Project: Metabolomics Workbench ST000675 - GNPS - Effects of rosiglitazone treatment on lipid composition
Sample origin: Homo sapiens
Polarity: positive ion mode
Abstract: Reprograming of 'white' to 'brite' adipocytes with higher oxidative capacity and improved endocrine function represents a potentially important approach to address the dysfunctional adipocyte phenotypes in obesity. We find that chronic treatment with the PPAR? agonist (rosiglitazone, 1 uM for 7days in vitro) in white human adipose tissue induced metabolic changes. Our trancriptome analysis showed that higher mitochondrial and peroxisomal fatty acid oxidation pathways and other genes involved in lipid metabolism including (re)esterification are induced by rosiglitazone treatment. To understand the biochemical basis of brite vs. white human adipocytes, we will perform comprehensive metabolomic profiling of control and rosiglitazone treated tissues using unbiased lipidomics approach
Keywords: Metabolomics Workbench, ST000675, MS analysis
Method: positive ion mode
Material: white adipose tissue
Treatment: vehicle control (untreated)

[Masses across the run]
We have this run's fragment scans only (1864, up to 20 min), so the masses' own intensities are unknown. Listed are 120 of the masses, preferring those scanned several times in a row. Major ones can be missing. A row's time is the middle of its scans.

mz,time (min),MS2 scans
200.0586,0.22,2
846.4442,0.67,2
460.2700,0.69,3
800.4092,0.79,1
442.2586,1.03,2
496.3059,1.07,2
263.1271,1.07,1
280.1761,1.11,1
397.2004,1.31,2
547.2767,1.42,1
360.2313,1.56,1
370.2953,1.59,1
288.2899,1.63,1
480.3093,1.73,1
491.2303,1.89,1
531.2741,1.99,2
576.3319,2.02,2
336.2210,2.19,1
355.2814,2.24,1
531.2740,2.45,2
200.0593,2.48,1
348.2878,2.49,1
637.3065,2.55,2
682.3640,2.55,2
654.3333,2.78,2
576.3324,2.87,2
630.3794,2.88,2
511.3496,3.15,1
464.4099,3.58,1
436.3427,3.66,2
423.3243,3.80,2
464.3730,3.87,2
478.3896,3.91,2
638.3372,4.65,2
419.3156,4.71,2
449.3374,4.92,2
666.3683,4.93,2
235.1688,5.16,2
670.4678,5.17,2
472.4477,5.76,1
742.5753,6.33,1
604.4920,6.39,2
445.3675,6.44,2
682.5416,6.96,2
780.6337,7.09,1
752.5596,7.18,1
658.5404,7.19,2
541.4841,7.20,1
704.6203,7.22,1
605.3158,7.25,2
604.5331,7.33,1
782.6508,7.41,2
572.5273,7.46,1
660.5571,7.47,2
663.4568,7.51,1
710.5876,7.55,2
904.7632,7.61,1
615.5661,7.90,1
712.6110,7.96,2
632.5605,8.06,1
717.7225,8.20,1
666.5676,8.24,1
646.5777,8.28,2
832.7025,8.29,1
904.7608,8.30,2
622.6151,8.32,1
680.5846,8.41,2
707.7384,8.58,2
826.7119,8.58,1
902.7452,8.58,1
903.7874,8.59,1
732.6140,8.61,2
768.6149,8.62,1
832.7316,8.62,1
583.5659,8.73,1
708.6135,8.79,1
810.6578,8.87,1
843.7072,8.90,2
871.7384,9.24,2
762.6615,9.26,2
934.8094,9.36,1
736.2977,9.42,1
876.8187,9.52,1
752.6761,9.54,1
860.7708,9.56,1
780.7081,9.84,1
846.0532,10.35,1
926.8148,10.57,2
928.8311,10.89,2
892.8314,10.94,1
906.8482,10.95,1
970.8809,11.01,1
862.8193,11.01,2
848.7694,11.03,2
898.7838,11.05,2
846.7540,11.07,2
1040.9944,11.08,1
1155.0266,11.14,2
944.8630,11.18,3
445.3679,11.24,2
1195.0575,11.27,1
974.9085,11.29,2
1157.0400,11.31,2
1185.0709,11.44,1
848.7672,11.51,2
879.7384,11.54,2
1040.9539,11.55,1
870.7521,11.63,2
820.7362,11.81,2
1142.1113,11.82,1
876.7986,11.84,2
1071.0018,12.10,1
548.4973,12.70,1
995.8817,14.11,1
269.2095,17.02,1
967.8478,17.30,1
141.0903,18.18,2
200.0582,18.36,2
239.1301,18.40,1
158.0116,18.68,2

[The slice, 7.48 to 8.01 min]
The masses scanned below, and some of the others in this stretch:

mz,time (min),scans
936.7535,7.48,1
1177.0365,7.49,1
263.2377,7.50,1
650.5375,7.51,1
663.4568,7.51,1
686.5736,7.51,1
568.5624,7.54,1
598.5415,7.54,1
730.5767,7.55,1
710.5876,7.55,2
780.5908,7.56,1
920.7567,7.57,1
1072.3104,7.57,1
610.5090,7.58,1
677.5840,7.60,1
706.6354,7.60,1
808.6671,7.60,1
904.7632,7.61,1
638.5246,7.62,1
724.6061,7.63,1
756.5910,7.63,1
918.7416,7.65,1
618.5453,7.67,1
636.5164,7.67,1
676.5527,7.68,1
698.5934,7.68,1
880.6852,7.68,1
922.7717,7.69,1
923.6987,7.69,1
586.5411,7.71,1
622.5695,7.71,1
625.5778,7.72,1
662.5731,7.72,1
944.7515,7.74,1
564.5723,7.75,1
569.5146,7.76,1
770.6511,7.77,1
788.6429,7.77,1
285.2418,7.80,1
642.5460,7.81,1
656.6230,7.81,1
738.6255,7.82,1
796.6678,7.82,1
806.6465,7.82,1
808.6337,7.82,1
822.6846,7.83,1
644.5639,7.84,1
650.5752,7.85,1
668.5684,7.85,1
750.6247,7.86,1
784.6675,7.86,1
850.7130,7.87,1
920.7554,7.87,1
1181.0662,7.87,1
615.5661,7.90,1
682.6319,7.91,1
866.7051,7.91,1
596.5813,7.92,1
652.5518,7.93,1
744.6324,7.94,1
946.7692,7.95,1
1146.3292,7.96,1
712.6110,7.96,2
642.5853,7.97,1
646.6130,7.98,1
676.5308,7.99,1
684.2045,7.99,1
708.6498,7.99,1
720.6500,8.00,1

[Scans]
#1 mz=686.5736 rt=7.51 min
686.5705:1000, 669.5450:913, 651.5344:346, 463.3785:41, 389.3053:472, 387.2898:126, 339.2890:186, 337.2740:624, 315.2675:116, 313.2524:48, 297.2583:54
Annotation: diacylglycerol; DG 18:2_22:4; C43H72O5; [M+NH4]+. Chain lengths come from the fragments; sn-positions and double-bond positions are open.
Annotated peaks:
  297.2583 = C22H33+
  313.2524 = C22H33O+
  315.2675 = C22H35O+
  337.2740 = C21H37O3+
  339.2890 = C21H39O3+
  387.2898 = C25H39O3+
  389.3053 = C25H41O3+
  463.3785 = C29H51O4+
  651.5344 = C43H71O4+
  669.5450 = C43H73O5+
  686.5705 = C43H76NO5+ precursor

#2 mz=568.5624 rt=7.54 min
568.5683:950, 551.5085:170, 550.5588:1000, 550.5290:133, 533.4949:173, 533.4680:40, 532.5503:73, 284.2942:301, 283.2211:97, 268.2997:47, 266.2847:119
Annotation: Probably Cer 36:0;O2, C36H73NO3, as [M+H]+.
Annotated peaks:
  266.2847 = C18H36N+
  268.2997 = C18H38N+
  284.2942 = C18H38NO+
  550.5588 = C36H72NO2+
  568.5683 = C36H74NO3+ precursor

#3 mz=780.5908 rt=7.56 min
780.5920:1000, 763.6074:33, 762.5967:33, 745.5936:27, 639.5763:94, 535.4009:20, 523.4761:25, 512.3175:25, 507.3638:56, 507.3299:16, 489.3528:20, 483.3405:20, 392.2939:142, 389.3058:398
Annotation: Ion C45H83NO7P+, likely [M+H]+ of C45H82NO7P; structure open. Class: Glycerophospholipids.
Annotated peaks:
  389.3058 = C25H41O3+
  489.3528 = C30H50O3P+
  512.3175 = C27H47NO6P+
  780.5920 = C45H83NO7P+ precursor

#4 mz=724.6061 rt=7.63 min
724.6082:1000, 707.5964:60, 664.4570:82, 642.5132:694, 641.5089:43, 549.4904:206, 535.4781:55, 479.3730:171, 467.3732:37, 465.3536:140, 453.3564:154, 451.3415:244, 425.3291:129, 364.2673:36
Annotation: Ion formula probably C43H82NO7+. A better scan would help confirm this.

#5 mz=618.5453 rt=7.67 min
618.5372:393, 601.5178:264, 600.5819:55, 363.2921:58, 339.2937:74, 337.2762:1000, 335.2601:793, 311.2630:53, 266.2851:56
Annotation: Formula only (level 4): ion C39H72NO4+; adduct uncertain.
Annotated peaks:
  266.2851 = C18H36N+
  335.2601 = C21H35O3+
  363.2921 = C23H39O3+
  601.5178 = C39H69O4+

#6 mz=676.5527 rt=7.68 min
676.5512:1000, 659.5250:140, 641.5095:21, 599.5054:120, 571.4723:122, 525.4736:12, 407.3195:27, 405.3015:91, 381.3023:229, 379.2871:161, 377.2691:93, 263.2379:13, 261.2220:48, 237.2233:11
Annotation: Ion formula probably C41H74NO6+.
Annotated peaks:
  261.2220 = C18H29O+
  263.2379 = C18H31O+
  377.2691 = C23H37O4+
  379.2871 = C23H39O4+
  381.3023 = C23H41O4+
  405.3015 = C25H41O4+
  571.4723 = C37H63O4+
  599.5054 = C39H67O4+
  659.5250 = C41H71O6+
  676.5512 = C41H74NO6+ precursor

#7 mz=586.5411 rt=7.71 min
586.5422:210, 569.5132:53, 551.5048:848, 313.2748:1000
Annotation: Level 3: DG 16:0_16:0 | C35H68O5 | [M+NH4]+. The spectrum gives chain length, not branching or attachment site.
Annotated peaks:
  313.2748 = C19H37O3+
  551.5048 = C35H67O4+
  569.5132 = C35H69O5+
  586.5422 = C35H72NO5+ precursor

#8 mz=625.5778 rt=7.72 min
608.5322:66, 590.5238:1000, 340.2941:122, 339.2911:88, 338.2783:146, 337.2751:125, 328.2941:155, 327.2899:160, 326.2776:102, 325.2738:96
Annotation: Ranked ion formulas (unconfirmed): C39H77O5+ 0.70. The first would be C39H76O5 as [M+H]+. If C39H77O5+: peaks explained: 339.2911 C21H39O3+, 337.2751 C21H37O3+, 327.2899 C20H39O3+, 325.2738 C20H37O3+. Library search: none.

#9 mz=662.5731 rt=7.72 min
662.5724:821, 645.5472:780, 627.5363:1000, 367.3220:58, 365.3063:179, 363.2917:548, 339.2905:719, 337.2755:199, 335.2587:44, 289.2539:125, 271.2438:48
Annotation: Composition C41H76NO5+; not identified further. Class: Glycerolipids.
Annotated peaks:
  271.2438 = C20H31+
  289.2539 = C20H33O+
  335.2587 = C21H35O3+
  337.2755 = C21H37O3+
  339.2905 = C21H39O3+
  365.3063 = C23H41O3+
  367.3220 = C23H43O3+
  627.5363 = C41H71O4+
  645.5472 = C41H73O5+
  662.5724 = C41H76NO5+ precursor

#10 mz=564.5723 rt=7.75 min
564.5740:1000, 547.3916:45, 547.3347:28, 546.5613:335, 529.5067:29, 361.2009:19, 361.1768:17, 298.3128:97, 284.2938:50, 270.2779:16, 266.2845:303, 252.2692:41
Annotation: Composition C37H74NO2+; not identified further. Class: Sphingolipids.
Annotated peaks:
  252.2692 = C17H34N+
  266.2845 = C18H36N+
  270.2779 = C17H36NO+
  284.2938 = C18H38NO+
  298.3128 = C19H40NO+
  546.5613 = C37H72NO+
  564.5740 = C37H74NO2+ precursor

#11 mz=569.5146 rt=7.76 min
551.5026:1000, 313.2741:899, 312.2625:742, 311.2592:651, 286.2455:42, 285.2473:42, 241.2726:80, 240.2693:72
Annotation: Comes out with scan 7, and the two masses fit one molecule, C35H68O5, as [M+NH4]+ there and [M+H]+ here. That would make the ion C35H69O5+.
Annotated peaks:
  311.2592 = C19H35O3+
  313.2741 = C19H37O3+
  551.5026 = C35H67O4+

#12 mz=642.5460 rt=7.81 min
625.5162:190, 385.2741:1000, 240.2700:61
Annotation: Ion C41H72NO4+, likely [M+NH4]+ of C41H68O4; structure open. Class: Glycerolipids.
Annotated peaks:
  240.2700 = C16H34N+
  385.2741 = C25H37O3+
  625.5162 = C41H69O4+

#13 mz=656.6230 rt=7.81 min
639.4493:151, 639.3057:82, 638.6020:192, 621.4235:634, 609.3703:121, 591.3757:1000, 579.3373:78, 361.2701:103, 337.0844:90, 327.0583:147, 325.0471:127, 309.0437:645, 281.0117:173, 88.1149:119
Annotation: Ion formula probably C40H82NO5+. A better scan would help confirm this.

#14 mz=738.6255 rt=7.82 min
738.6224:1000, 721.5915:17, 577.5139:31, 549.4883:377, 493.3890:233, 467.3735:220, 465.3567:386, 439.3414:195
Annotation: Ion formula probably C44H84NO7+.
Annotated peaks:
  439.3414 = C26H47O5+
  465.3567 = C28H49O5+
  467.3735 = C28H51O5+
  493.3890 = C30H53O5+
  549.4883 = C35H65O4+
  738.6224 = C44H84NO7+ precursor

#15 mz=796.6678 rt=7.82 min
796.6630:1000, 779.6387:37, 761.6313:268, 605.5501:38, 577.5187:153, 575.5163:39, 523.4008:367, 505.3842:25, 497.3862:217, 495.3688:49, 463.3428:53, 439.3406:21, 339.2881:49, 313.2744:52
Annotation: Ion formula probably C47H90NO8+.
Annotated peaks:
  313.2744 = C19H37O3+
  339.2881 = C21H39O3+
  439.3406 = C26H47O5+
  495.3688 = C29H51O6+
  497.3862 = C29H53O6+
  523.4008 = C31H55O6+
  577.5187 = C37H69O4+
  605.5501 = C39H73O4+
  761.6313 = C47H85O7+
  779.6387 = C47H87O8+
  796.6630 = C47H90NO8+ precursor

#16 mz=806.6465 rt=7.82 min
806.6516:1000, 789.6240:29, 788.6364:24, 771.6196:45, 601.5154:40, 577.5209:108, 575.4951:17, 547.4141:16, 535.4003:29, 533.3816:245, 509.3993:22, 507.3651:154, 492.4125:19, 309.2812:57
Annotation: Probably HexCer 40:1;O2, C46H89NO8, as [M+Na]+. This ion alone may not settle the call.
Annotated peaks:
  309.2812 = C20H37O2+
  507.3651 = C28H52NaO6+
  533.3816 = C30H54NaO6+
  535.4003 = C30H56NaO6+
  601.5154 = C37H70NaO4+
  788.6364 = C46H87NNaO7+
  789.6240 = C46H86NaO8+
  806.6516 = C46H89NNaO8+ precursor

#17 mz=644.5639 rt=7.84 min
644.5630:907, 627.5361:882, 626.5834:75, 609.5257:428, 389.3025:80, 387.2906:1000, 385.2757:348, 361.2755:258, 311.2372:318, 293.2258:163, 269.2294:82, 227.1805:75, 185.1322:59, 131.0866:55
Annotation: Ion formula probably C41H74NO4+.
Annotated peaks:
  131.0866 = C10H11+
  185.1322 = C14H17+
  227.1805 = C17H23+
  293.2258 = C22H29+
  311.2372 = C22H31O+
  361.2755 = C23H37O3+
  387.2906 = C25H39O3+
  389.3025 = C25H41O3+
  609.5257 = C41H69O3+
  627.5361 = C41H71O4+
  644.5630 = C41H74NO4+ precursor

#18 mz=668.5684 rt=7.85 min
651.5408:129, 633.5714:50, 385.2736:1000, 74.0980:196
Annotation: Losses from the precursor: NH3 to 651.5408. Ranked ion formulas (unconfirmed): C35H79N3O6P+ 0.57. If C35H79N3O6P+: fragments: 651.5408 C35H76N2O6P+, 385.2736 C18H42O6P+. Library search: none.

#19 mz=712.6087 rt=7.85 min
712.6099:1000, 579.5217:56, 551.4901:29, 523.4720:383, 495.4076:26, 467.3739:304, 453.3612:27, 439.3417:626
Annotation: Ion formula probably C42H82NO7+.
Annotated peaks:
  439.3417 = C26H47O5+
  467.3739 = C28H51O5+
  495.4076 = C30H55O5+
  523.4720 = C33H63O4+
  712.6099 = C42H82NO7+ precursor

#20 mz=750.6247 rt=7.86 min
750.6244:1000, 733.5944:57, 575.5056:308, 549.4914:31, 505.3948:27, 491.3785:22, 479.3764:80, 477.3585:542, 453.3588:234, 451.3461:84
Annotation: Ion formula probably C45H84NO7+.
Annotated peaks:
  453.3588 = C27H49O5+
  477.3585 = C29H49O5+
  479.3764 = C29H51O5+
  549.4914 = C35H65O4+
  575.5056 = C37H67O4+
  733.5944 = C45H81O7+
  750.6244 = C45H84NO7+ precursor

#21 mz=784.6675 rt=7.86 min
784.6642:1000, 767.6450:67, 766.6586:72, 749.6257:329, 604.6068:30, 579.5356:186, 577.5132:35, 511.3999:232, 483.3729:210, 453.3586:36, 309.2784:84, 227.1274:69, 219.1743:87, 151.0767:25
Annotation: Elutes with scan 16, and the two masses fit one molecule, C46H89NO8, as [M+Na]+ there and [M+H]+ here. Probably HexCer 40:1;O2, C46H89NO8, as [M+H]+.
Annotated peaks:
  219.1743 = C15H23O+
  227.1274 = C12H19O4+
  309.2784 = C20H37O2+
  453.3586 = C27H49O5+
  511.3999 = C30H55O6+
  579.5356 = C37H71O4+
  604.6068 = C40H78NO2+
  749.6257 = C46H85O7+
  766.6586 = C46H88NO7+
  767.6450 = C46H87O8+
  784.6642 = C46H90NO8+ precursor

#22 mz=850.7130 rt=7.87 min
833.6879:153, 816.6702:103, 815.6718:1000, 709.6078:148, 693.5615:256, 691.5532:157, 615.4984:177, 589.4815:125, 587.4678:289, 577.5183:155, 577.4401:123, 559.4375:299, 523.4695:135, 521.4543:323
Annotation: Ion formula probably C51H96NO8+.
Annotated peaks:
  521.4543 = C33H61O4+
  523.4695 = C33H63O4+
  577.5183 = C37H69O4+
  589.4815 = C37H65O5+
  691.5532 = C42H75O7+
  815.6718 = C51H91O7+
  816.6702 = C50H90NO7+
  833.6879 = C51H93O8+

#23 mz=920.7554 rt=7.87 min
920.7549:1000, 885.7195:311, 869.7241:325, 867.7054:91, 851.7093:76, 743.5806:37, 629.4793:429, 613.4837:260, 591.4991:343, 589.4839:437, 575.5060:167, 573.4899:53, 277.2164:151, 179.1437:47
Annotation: Ion formula probably C55H102NO9+.
Annotated peaks:
  179.1437 = C12H19O+
  277.2164 = C18H29O2+
  573.4899 = C37H65O4+
  575.5060 = C37H67O4+
  589.4839 = C37H65O5+
  591.4991 = C37H67O5+
  867.7054 = C55H95O7+
  885.7195 = C55H97O8+
  920.7549 = C55H102NO9+ precursor

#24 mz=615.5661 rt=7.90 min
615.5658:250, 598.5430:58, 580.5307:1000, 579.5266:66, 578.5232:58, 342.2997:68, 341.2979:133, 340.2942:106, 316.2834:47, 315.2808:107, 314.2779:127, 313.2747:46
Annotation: Losses from the precursor: H2O + NH3 to 580.5307. Ranked ion formulas (unconfirmed): C36H75N2O5+ 0.89. If C36H75N2O5+: assigned ions: 598.5430 C36H72NO5+, 580.5307 C36H70NO4+, 342.2997 C20H40NO3+, 315.2808 C21H35N2+, 313.2747 C19H37O3+. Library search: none.

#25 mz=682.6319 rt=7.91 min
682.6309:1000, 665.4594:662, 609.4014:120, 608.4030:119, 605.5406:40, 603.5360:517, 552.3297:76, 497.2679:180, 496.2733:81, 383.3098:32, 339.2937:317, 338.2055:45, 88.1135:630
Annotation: Composition C42H84NO5+; not identified further. A better scan would help confirm this.

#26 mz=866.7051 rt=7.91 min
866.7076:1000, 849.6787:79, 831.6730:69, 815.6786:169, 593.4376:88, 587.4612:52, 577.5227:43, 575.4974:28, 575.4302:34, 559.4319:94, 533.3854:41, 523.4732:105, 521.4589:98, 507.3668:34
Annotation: Losses from the precursor: NH3 to 849.6787, H2O + NH3 to 831.6730. Formula: undetermined. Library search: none.

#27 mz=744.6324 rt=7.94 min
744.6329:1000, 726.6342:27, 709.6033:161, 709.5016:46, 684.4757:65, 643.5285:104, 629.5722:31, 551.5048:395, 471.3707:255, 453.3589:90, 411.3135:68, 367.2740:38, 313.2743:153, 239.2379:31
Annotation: Ion formula probably C43H86NO8+.
Annotated peaks:
  239.2379 = C16H31O+
  313.2743 = C19H37O3+
  471.3707 = C27H51O6+
  551.5048 = C35H67O4+
  629.5722 = C38H77O6+
  744.6329 = C43H86NO8+ precursor

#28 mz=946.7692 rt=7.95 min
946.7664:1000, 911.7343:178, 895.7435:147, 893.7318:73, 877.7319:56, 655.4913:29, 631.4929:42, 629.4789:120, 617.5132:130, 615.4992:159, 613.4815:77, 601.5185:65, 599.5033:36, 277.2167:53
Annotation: Ion formula probably C57H104NO9+.
Annotated peaks:
  277.2167 = C18H29O2+
  599.5033 = C39H67O4+
  601.5185 = C39H69O4+
  613.4815 = C39H65O5+
  615.4992 = C39H67O5+
  617.5132 = C39H69O5+
  629.4789 = C39H65O6+
  631.4929 = C39H67O6+
  893.7318 = C53H99NO9+•
  911.7343 = C57H99O8+
  946.7664 = C57H104NO9+ precursor

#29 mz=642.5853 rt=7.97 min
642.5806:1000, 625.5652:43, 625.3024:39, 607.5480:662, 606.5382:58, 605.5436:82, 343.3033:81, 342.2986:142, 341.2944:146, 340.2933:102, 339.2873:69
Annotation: Losses from the precursor: H2O + NH3 to 607.5480. Ranked ion formulas (unconfirmed): C42H76NO3+ 0.21. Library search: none.

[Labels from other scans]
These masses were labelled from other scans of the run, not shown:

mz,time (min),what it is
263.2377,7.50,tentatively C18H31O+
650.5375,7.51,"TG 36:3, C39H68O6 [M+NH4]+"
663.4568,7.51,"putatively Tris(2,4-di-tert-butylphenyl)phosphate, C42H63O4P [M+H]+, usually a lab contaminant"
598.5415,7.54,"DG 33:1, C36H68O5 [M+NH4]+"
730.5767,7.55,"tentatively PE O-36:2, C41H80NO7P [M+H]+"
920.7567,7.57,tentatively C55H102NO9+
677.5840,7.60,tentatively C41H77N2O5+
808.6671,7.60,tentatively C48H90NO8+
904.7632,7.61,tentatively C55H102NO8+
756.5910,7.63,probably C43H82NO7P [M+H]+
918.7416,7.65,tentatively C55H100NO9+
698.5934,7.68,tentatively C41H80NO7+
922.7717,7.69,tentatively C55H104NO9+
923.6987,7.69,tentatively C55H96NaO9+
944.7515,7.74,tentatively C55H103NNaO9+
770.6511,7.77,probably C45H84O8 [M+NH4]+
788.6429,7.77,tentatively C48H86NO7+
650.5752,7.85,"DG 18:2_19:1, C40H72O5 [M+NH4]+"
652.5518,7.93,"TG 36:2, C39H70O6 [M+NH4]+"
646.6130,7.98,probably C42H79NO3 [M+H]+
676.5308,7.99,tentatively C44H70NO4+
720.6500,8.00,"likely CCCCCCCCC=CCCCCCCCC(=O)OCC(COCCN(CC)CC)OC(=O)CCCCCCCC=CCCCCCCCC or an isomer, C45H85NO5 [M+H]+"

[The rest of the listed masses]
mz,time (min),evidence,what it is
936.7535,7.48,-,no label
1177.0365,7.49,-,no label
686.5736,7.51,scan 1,"DG 18:2_22:4, C43H72O5 [M+NH4]+"
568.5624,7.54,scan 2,"likely Cer 36:0;O2, C36H73NO3 [M+H]+"
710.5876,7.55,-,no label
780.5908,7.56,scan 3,probably C45H82NO7P [M+H]+
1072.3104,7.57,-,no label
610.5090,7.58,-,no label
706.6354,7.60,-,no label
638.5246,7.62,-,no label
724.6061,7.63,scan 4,tentatively C43H82NO7+
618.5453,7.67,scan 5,C39H72NO4+
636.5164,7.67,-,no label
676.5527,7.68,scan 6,tentatively C41H74NO6+
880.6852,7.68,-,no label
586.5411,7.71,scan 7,"DG 16:0_16:0, C35H68O5 [M+NH4]+"
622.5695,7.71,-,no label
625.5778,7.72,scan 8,no label
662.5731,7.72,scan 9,C41H76NO5+
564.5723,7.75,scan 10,C37H74NO2+
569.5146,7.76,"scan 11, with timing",probably [M+H]+ of the molecule that gives 586.5411 (DG 16:0_16:0)
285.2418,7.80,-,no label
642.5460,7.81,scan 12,probably C41H68O4 [M+NH4]+
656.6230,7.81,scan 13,tentatively C40H82NO5+
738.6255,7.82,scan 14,tentatively C44H84NO7+
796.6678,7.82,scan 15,tentatively C47H90NO8+
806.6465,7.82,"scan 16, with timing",probably [M+Na]+ of the molecule that gives 784.6675 (likely HexCer 40:1;O2)
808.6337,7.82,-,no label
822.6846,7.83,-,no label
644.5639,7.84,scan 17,tentatively C41H74NO4+
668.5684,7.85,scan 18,no label
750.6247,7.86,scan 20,tentatively C45H84NO7+
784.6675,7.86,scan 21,"likely HexCer 40:1;O2, C46H89NO8 [M+H]+"
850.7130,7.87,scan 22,tentatively C51H96NO8+
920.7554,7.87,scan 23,tentatively C55H102NO9+
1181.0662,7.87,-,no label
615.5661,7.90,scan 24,no label
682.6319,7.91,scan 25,probably C42H84NO5+
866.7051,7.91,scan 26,no label
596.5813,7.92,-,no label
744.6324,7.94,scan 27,tentatively C43H86NO8+
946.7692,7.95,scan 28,tentatively C57H104NO9+
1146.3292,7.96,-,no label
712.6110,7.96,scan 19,tentatively C42H82NO7+
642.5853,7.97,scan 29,no label
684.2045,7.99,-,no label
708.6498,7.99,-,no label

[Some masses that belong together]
- At 7.71 min, 2 masses probably come from one molecule, DG 16:0_16:0 (C35H68O5): 586.5411 [M+NH4]+ and 569.5146 [M+H]+.
- At 7.86 min, 2 masses probably come from one molecule, likely HexCer 40:1;O2 (C46H89NO8): 784.6675 [M+H]+ and 806.6465 [M+Na]+.